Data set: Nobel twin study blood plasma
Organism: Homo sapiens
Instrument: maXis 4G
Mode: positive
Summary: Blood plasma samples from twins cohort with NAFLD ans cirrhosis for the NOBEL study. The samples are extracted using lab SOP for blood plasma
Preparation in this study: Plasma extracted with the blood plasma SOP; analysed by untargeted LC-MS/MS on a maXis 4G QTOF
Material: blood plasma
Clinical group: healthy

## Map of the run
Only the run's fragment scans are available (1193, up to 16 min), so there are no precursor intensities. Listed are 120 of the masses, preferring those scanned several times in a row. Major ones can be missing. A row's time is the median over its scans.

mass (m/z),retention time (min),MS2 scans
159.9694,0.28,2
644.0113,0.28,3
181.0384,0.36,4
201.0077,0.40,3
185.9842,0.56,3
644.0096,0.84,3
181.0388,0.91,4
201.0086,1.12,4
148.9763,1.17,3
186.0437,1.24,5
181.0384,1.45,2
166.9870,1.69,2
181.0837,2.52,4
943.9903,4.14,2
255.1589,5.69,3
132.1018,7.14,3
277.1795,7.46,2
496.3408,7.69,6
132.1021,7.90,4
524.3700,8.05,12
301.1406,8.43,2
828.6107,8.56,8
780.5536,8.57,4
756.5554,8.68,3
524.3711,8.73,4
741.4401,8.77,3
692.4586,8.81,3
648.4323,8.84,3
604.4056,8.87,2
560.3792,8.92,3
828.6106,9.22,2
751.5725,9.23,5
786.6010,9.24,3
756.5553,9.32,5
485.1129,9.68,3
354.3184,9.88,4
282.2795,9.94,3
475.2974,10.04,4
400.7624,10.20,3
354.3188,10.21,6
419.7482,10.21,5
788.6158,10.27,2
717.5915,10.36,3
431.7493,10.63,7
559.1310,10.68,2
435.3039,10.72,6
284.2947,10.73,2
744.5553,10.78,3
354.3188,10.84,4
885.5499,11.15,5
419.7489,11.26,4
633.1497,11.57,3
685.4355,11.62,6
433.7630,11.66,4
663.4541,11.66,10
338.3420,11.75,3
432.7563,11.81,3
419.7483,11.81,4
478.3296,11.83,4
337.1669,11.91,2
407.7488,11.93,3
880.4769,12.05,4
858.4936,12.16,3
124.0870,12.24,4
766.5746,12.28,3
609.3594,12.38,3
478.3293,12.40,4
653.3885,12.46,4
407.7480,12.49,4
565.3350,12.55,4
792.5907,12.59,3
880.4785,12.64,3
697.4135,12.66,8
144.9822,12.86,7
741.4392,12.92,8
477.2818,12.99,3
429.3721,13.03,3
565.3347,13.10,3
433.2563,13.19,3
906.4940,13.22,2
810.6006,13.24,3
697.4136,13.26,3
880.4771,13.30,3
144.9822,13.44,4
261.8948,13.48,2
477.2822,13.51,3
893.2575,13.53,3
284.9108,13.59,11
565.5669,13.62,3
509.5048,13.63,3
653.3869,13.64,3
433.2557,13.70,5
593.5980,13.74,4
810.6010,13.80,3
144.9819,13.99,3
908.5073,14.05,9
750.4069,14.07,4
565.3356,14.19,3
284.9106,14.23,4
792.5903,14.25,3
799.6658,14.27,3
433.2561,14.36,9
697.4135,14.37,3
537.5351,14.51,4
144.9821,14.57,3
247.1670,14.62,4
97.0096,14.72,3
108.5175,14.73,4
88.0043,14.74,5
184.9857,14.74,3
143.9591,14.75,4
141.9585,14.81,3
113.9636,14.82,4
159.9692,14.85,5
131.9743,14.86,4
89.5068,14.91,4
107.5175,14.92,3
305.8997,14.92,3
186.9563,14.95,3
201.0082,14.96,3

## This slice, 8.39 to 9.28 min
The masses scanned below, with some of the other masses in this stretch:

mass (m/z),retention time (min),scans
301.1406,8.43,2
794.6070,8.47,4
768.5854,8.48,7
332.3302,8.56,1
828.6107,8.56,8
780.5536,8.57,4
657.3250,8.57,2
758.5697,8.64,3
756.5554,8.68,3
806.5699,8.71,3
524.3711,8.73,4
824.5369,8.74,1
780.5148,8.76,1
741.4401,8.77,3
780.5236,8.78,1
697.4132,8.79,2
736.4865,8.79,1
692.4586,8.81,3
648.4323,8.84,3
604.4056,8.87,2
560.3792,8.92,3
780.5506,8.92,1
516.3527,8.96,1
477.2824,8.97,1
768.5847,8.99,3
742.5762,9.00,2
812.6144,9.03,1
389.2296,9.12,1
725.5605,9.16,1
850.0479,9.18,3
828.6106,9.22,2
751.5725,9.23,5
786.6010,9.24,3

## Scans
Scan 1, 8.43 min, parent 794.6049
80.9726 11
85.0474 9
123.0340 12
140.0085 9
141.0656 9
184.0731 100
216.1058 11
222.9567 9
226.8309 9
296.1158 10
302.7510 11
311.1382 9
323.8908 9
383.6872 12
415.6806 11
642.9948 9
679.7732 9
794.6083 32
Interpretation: [M+H]+ of PC O-38:5, C46H84NO7P (rule-based lipid annotation).
Peak assignments: 80.9726 = H2O3P+ | 794.6083 = C46H85NO7P+ (precursor)

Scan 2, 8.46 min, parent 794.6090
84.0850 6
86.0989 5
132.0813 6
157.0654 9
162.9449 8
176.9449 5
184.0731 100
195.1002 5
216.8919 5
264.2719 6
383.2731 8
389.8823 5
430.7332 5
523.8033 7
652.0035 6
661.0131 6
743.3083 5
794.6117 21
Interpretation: Lipid: PC O-38:5 (C46H84NO7P, [M+H]+).
Peak assignments: 132.0813 = C9H10N+ | 157.0654 = C11H9O+ | 383.2731 = C29H35+ | 794.6117 = C46H85NO7P+ (precursor)

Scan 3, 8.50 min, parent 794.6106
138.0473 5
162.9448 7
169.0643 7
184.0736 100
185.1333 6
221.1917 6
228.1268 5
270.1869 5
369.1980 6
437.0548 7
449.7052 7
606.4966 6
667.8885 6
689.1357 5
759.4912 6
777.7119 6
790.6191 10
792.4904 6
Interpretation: [M+H]+ of PC O-38:5, C46H84NO7P (rule-based lipid annotation).
Peak assignments: 169.0643 = C12H9O+ | 185.1333 = C14H17+

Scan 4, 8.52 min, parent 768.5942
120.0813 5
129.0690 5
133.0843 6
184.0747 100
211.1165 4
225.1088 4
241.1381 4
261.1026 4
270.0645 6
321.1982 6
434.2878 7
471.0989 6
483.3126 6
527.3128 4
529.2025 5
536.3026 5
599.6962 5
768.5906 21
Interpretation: Level 3: PC O-36:4 | C44H82NO7P | [M+H]+. Only the total of carbons and double bonds is known.
Peak assignments: 120.0813 = C8H10N+ | 129.0690 = C10H9+ | 768.5906 = C44H83NO7P+ (precursor)

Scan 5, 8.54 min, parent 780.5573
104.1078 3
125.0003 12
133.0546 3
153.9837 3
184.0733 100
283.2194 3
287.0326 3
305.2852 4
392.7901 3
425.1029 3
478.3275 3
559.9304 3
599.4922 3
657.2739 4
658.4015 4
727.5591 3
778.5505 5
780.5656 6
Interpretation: Lipid: PC 36:5 (C44H78NO8P, [M+H]+).
Peak assignments: 125.0003 = C2H6O4P+ | 305.2852 = C21H37O+

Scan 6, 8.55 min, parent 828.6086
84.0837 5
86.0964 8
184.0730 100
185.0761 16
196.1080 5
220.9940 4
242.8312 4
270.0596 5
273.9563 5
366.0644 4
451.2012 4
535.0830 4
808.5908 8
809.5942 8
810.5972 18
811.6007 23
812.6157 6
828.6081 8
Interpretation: Tentatively the lipid PC 38:3;O (C46H86NO9P, [M+H]+). A better scan would help confirm this. Confidence 0.69.
Peak assignments: 86.0964 = C5H12N+ | 810.5972 = C46H85NO8P+ (H2O lost) | 828.6081 = C46H87NO9P+ (precursor)

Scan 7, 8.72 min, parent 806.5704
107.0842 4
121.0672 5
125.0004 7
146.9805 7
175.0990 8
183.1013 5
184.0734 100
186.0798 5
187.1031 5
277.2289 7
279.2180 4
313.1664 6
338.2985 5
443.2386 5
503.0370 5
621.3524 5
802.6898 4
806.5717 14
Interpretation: Likely the lipid PC 38:6 (C46H80NO8P, [M+H]+). Confidence 0.78.
Peak assignments: 125.0004 = C2H6O4P+ | 183.1013 = C10H15O3+ | 279.2180 = C14H31O5+ | 621.3524 = C34H54O8P+ | 806.5717 = C46H81NO8P+ (precursor)

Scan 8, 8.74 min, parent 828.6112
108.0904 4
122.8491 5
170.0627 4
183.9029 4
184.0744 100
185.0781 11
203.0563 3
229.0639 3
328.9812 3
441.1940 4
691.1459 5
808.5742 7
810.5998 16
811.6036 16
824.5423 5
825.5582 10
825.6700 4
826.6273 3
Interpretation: Best ion formula, uncertain: C46H87NO9P+.

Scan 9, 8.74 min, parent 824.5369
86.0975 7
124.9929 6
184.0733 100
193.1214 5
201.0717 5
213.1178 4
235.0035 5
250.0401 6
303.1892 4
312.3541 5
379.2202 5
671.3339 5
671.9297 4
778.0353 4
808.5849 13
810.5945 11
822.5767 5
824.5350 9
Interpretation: Best ion formula, uncertain: C43H80NNaO10P+. Another ion of the same compound would help confirm this. Confidence 0.68.
Peak assignments: 193.1214 = C12H17O2+ | 824.5350 = C43H80NNaO10P+ (precursor)

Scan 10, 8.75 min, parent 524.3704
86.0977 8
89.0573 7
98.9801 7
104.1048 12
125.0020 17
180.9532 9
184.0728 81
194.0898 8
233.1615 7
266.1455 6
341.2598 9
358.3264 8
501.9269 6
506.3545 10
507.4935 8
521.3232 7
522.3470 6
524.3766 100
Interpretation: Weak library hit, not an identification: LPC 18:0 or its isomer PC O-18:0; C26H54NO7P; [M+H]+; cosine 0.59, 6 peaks.

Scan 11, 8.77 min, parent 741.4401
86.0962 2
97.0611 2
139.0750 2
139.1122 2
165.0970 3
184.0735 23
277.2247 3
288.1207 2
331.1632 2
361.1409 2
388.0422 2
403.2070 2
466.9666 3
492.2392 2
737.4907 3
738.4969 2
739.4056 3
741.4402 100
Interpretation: Not annotated.

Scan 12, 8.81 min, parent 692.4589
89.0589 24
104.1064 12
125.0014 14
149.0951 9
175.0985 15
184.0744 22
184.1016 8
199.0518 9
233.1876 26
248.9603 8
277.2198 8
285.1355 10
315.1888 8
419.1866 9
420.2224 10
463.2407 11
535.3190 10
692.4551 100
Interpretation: Unassigned.

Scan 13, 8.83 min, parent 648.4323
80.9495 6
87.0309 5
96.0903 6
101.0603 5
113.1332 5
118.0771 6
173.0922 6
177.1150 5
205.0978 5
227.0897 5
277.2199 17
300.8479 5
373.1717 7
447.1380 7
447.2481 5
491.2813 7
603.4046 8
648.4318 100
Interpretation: No confident match or formula.

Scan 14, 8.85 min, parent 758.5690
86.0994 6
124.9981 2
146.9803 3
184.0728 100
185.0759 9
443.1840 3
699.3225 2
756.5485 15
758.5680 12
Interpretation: Ion C42H81NO8P+, likely [M+H]+ of C42H80NO8P; structure open. Confidence 0.89.

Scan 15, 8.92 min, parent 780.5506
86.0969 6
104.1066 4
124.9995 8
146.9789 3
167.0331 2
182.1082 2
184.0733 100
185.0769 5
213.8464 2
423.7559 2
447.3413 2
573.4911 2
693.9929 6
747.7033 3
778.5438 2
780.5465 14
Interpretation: Composition C42H80NNaO8P+; not identified further. Confidence 0.96. Likely class: Glycerophospholipids. Another ion of the same compound would help confirm this.
Peak assignments: 86.0969 = C5H12N+ | 104.1066 = C5H14NO+

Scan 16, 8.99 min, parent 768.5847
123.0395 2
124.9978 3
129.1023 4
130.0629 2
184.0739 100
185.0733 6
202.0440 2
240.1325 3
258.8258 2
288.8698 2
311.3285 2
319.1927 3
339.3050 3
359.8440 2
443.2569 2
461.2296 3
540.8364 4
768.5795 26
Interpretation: Best ion formula, uncertain: C44H81NO7P+. What was isolated is the M+2 isotope of that ion. Confidence 0.54.

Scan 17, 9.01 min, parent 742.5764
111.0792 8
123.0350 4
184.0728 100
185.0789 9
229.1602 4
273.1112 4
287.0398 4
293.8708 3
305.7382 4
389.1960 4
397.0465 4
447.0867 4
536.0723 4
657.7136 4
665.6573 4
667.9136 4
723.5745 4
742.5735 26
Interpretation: Ion C42H81NO7P+, likely [M+H]+ of C42H80NO7P; structure open. Confidence 0.98.

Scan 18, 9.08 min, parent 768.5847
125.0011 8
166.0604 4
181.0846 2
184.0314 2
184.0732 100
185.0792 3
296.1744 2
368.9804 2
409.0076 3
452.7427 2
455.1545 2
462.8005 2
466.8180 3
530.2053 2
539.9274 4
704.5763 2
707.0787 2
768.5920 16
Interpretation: Best ion formula, uncertain: C44H81NO7P+. What was isolated is the M+2 isotope of that ion. Confidence 0.61.

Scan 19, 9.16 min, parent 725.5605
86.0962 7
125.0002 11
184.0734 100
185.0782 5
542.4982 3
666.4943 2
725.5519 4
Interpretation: Likely the lipid SM 36:4;O2 (C41H77N2O6P, [M+H]+). Confidence 0.89.
Peak assignments: 86.0962 = C5H12N+ | 125.0002 = C2H6O4P+ | 725.5519 = C41H78N2O6P+ (precursor)

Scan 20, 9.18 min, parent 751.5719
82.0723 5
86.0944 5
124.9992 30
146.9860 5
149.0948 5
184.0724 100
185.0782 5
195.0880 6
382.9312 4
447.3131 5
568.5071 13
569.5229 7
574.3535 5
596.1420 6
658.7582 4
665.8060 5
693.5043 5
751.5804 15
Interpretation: Best ion formula, uncertain: C43H80N2O6P+. Confidence 0.57.
Peak assignments: 124.9992 = C2H6O4P+ | 568.5071 = C38H66NO2+ | 751.5804 = C43H80N2O6P+ (precursor)

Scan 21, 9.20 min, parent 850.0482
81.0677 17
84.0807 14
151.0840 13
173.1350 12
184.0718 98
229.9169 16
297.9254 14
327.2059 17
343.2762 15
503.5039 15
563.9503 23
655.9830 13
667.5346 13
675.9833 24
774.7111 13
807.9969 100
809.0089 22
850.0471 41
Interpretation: No confident match or formula.

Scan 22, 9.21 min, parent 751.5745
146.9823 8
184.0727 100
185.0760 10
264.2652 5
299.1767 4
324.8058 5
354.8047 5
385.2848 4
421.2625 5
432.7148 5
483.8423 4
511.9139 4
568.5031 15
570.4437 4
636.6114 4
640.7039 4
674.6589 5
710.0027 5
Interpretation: Likely the lipid SM 38:5;O2 (C43H79N2O6P, [M+H]+). Confidence 0.74.
Peak assignments: 421.2625 = C23H38N2O3P+

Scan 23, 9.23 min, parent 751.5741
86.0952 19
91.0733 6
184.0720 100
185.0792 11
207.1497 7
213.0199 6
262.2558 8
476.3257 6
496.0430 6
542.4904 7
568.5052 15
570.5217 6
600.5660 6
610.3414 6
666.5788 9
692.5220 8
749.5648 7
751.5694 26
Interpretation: Best ion formula, uncertain: C43H80N2O6P+.

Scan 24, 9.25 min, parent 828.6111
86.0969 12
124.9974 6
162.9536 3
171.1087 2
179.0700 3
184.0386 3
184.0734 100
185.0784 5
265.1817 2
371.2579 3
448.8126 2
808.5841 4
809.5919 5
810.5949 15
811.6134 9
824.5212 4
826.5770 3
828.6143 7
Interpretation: Best ion formula, uncertain: C46H87NO9P+. Another ion of the same compound would help confirm this. Confidence 0.69.
Peak assignments: 86.0969 = C5H12N+ | 828.6143 = C46H87NO9P+ (precursor)

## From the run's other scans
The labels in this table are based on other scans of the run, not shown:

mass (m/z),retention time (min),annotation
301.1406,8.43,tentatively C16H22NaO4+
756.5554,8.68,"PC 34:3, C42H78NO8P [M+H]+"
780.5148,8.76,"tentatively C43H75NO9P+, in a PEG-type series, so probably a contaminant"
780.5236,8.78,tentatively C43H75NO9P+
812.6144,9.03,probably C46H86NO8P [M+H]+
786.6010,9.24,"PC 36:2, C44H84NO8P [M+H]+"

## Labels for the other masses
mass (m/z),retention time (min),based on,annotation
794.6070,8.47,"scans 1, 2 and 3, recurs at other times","PC O-38:5, C46H84NO7P [M+H]+ (perhaps background, or a peak's tail)"
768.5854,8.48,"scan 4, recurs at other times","PC O-36:4, C44H82NO7P [M+H]+ (perhaps background, or a peak's tail)"
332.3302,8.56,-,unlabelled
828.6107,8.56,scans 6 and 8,"tentatively PC 38:3;O, C46H86NO9P [M+H]+"
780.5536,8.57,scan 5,"PC 36:5, C44H78NO8P [M+H]+"
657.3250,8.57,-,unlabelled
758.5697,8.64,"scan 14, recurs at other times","probably C42H80NO8P [M+H]+ (perhaps background, or a peak's tail)"
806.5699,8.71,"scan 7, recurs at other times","likely PC 38:6, C46H80NO8P [M+H]+ (perhaps background, or a peak's tail)"
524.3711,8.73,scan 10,unlabelled
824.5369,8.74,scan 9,tentatively C43H80NNaO10P+
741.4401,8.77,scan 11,unlabelled
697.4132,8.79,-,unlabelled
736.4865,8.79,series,"probably a PEG-type polymer or detergent, in a series with steps of C2H4O"
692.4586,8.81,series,"probably a PEG-type polymer or detergent, in a series with steps of C2H4O"
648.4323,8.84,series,"probably a PEG-type polymer or detergent, in a series with steps of C2H4O"
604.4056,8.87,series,"probably a PEG-type polymer or detergent, in a series with steps of C2H4O"
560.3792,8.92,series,"probably a PEG-type polymer or detergent, in a series with steps of C2H4O"
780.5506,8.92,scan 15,probably C42H80NNaO8P+
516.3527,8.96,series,"probably a PEG-type polymer or detergent, in a series with steps of C2H4O"
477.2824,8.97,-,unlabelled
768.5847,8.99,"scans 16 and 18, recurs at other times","perhaps an isotope peak of C44H81NO7P+ (perhaps background, or a peak's tail)"
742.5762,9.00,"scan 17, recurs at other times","probably C42H80NO7P [M+H]+ (perhaps background, or a peak's tail)"
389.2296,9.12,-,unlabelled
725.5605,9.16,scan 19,"likely SM 36:4;O2, C41H77N2O6P [M+H]+"
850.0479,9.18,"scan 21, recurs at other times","unlabelled (perhaps background, or a peak's tail)"
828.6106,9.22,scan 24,tentatively C46H87NO9P+
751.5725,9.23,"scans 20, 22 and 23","likely SM 38:5;O2, C43H79N2O6P [M+H]+"